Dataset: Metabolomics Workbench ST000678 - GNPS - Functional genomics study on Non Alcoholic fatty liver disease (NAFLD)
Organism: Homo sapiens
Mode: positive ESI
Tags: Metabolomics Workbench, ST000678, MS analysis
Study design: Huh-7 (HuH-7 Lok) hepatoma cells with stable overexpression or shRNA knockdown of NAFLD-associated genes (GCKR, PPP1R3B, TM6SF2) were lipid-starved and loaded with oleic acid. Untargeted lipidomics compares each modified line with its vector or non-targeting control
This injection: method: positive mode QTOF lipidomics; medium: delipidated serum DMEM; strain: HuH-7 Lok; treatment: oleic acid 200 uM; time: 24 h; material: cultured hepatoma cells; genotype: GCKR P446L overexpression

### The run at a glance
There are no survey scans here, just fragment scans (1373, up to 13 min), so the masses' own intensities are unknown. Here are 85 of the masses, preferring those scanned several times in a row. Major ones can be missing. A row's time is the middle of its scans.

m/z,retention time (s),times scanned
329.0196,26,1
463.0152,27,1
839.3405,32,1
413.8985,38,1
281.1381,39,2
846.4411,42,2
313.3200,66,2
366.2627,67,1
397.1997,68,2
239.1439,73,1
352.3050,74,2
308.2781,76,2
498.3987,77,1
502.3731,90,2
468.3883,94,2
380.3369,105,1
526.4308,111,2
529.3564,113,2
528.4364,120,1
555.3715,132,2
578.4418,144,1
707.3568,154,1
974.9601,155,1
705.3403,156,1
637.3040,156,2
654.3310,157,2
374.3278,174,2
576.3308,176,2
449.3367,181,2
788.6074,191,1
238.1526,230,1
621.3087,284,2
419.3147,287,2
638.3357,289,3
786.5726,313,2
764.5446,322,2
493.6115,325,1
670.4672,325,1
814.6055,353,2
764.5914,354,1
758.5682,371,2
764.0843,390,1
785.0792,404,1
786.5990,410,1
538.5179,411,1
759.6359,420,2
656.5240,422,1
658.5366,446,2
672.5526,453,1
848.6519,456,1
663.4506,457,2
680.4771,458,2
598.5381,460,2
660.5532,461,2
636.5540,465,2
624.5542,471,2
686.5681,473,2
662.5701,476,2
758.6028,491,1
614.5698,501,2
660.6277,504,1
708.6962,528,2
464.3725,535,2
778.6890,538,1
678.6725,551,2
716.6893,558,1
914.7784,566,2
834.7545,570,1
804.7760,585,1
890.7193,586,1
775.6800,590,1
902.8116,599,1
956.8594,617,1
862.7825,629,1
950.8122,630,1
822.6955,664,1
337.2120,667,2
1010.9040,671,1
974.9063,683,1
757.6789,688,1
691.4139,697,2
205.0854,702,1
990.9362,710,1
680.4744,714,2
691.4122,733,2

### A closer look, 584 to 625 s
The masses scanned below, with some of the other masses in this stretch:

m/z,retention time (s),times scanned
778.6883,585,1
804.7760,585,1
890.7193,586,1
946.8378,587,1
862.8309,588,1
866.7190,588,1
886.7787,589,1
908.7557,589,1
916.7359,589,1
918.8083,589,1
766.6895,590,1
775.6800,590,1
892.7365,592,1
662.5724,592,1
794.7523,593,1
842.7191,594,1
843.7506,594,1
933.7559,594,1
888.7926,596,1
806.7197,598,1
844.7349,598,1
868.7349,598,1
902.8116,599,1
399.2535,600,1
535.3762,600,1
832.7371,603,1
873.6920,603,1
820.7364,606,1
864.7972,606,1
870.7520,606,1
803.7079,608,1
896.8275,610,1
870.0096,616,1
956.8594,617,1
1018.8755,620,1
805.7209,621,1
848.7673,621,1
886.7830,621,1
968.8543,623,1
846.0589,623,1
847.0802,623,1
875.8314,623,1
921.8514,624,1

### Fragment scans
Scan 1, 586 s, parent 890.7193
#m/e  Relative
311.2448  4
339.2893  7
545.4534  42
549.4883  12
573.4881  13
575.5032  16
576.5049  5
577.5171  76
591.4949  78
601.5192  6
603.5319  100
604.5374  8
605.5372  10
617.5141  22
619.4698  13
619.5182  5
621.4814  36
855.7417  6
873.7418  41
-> Peaks explained: 603.5319 C39H71O4+, 591.4949 C37H67O5+, 577.5171 C37H69O4+. C57H96NO6+; most likely C57H92O6 as [M+NH4]+. No structure assigned. Confidence 0.92.

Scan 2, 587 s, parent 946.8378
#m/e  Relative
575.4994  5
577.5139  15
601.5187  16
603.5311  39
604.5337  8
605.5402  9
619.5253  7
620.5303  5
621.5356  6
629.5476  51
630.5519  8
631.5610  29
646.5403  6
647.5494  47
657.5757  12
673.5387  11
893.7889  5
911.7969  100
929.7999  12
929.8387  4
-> Peaks explained: 646.5403 C40H72NO5+, 629.5476 C41H73O4+, 603.5311 C39H71O4+, 601.5187 C39H69O4+. Best ion formula, uncertain: C59H112NO7+.

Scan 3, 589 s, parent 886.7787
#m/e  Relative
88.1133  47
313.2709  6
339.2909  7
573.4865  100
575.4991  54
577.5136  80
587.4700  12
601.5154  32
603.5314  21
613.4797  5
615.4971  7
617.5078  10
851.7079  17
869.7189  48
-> The ion is C56H104NO6+. This scan alone may not settle the call.

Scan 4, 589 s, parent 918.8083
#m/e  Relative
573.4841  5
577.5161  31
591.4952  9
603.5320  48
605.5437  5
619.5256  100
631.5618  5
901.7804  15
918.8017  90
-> Fragment formulas: 619.5256 C39H71O5+, 603.5320 C39H71O4+, 577.5161 C37H69O4+. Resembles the [M+NH4]+ spectrum of TG 53:2 (m/z 890.8171); the precursor differs by +CO. Formula C57H104O7, [M+NH4]+. The formula is firmer than the structure.

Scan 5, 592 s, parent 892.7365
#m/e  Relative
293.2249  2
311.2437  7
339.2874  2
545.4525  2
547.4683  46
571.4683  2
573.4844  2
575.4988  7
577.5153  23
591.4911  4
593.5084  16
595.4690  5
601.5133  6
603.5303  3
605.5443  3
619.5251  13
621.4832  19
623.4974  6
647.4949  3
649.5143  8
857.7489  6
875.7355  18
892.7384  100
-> Best ion formula, uncertain: C57H98NO6+. This scan alone may not settle the call.

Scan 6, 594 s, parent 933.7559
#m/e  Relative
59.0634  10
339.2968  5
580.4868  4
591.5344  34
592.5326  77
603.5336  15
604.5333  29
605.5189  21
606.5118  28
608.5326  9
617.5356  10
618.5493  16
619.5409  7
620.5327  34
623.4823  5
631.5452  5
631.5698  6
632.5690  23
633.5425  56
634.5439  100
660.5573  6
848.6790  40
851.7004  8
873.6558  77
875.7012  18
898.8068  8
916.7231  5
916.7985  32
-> Best ion formula, uncertain: C59H101N2O6+. Another ion of the same compound would help confirm this. Confidence 0.54.

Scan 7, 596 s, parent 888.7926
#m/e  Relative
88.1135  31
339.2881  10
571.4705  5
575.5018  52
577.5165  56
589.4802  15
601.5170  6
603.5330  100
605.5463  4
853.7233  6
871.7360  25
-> Fragment formulas: 603.5330 C39H71O4+, 601.5170 C39H69O4+, 589.4802 C37H65O5+, 577.5165 C37H69O4+, 575.5018 C37H67O4+, 339.2881 C21H39O3+. Best ion formula, uncertain: C56H106NO6+. Confidence 0.54.

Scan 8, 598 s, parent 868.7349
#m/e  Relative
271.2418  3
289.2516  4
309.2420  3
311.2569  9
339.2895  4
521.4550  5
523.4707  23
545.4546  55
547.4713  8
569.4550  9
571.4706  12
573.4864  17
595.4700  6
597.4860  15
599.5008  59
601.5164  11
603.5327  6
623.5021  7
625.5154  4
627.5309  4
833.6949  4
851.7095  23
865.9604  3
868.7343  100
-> Assigned product ions: 851.7095 C55H95O6+, 599.5008 C39H67O4+, 545.4546 C35H61O4+. triacylglycerol; TG 52:6; C55H94O6; [M+NH4]+.

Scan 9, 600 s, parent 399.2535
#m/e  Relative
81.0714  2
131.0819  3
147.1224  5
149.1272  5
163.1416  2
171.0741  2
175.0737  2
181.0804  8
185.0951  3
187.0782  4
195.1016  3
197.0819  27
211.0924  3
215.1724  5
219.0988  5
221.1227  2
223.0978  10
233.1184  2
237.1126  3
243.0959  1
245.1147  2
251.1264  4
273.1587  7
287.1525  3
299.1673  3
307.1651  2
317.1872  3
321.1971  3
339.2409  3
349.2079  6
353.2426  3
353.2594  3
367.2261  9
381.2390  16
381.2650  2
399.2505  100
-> Best ion formula, uncertain: C25H35O4+. This scan alone may not settle the call.

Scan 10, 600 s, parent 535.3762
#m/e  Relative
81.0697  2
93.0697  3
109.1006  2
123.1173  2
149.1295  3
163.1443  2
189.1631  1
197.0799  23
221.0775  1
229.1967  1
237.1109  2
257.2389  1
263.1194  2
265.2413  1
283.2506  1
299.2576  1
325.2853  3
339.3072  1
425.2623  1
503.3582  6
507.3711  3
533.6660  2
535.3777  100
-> By mass alone: 123.1173 C9H15+, 109.1006 C8H13+, 93.0697 C7H9+, 81.0697 C6H9+. No formula scored well. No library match.

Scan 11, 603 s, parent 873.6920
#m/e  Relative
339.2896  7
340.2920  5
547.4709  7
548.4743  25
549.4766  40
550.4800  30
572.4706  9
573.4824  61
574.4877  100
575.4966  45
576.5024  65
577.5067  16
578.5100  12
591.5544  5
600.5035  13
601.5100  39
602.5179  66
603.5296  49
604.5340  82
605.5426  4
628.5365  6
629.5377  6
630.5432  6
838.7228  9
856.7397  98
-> Appears at about the same time as scan 8, and the two masses fit one molecule, C55H94O6, as [M+NH4]+ there and [M+Na]+ here. That would make the ion C55H94NaO6+.

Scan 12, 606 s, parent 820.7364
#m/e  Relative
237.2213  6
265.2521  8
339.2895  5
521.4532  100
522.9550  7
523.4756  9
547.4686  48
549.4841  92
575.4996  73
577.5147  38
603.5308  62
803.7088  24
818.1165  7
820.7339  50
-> [M+NH4]+ of TG 48:2, C51H94O6 (rule-based lipid annotation).

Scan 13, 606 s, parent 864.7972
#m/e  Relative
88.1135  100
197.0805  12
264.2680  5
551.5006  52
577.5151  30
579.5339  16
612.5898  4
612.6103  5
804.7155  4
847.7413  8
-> The ion is C54H106NO6+. This scan alone may not settle the call.

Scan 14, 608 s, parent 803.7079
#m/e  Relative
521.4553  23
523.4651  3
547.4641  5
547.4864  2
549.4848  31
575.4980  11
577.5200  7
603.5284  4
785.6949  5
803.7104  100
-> Elutes with scan 12, and the two masses fit one molecule, C51H94O6, as [M+NH4]+ there and [M+H]+ here. The ion is then C51H95O6+.

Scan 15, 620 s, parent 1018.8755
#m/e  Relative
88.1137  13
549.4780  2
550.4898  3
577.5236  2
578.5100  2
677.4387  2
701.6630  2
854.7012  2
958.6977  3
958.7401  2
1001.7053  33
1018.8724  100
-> Best ion formula, uncertain: C66H116NO6+. This scan alone may not settle the call.

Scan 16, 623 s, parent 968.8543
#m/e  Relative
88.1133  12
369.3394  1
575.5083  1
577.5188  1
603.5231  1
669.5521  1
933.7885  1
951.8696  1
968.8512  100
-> Best ion formula, uncertain: C62H112NO6+. What was isolated is the M+2 isotope of that ion.

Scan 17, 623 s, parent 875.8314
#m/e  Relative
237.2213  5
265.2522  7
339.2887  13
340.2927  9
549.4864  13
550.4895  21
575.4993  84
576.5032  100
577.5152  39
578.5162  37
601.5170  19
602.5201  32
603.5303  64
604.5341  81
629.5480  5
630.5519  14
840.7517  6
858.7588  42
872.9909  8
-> Best ion formula, uncertain: C57H109O5+. What was isolated is the M+2 isotope of that ion.

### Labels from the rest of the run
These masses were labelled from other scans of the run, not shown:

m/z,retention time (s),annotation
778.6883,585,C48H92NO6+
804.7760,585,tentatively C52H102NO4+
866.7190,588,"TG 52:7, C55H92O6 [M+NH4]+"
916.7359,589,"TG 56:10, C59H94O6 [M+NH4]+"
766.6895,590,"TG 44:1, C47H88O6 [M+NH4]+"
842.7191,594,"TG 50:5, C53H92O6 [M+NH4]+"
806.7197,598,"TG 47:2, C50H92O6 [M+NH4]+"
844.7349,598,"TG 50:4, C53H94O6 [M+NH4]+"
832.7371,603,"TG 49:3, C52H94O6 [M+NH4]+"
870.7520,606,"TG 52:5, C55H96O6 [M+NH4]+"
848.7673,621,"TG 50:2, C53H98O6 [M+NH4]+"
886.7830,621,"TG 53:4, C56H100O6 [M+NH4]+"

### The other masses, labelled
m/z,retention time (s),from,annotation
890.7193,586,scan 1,probably C57H92O6 [M+NH4]+
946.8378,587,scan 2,tentatively C59H112NO7+
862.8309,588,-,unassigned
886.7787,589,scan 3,probably C56H104NO6+
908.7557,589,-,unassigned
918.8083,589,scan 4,probably C57H104O7 [M+NH4]+
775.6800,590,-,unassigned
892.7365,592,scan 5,tentatively C57H98NO6+
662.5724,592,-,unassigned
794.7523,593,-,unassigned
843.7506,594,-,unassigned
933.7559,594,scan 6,tentatively C59H101N2O6+
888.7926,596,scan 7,tentatively C56H106NO6+
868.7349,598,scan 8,"TG 52:6, C55H94O6 [M+NH4]+"
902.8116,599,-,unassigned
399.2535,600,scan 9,tentatively C25H35O4+
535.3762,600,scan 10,unassigned
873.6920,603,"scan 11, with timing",probably [M+Na]+ of the molecule that gives 868.7349 (TG 52:6)
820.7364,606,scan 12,"TG 48:2, C51H94O6 [M+NH4]+"
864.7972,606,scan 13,probably C54H106NO6+
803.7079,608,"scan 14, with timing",probably [M+H]+ of the molecule that gives 820.7364 (TG 48:2)
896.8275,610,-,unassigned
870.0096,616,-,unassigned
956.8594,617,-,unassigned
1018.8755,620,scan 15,tentatively C66H116NO6+
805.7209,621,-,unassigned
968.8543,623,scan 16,perhaps an isotope peak of C62H112NO6+
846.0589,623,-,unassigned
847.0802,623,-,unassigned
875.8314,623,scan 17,perhaps an isotope peak of C57H109O5+
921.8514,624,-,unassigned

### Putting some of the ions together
- At 598 s, 2 masses probably come from one molecule, TG 52:6 (C55H94O6): 868.7349 [M+NH4]+ and 873.6920 [M+Na]+.
- At 606 s, 2 masses probably come from one molecule, TG 48:2 (C51H94O6): 820.7364 [M+NH4]+ and 803.7079 [M+H]+.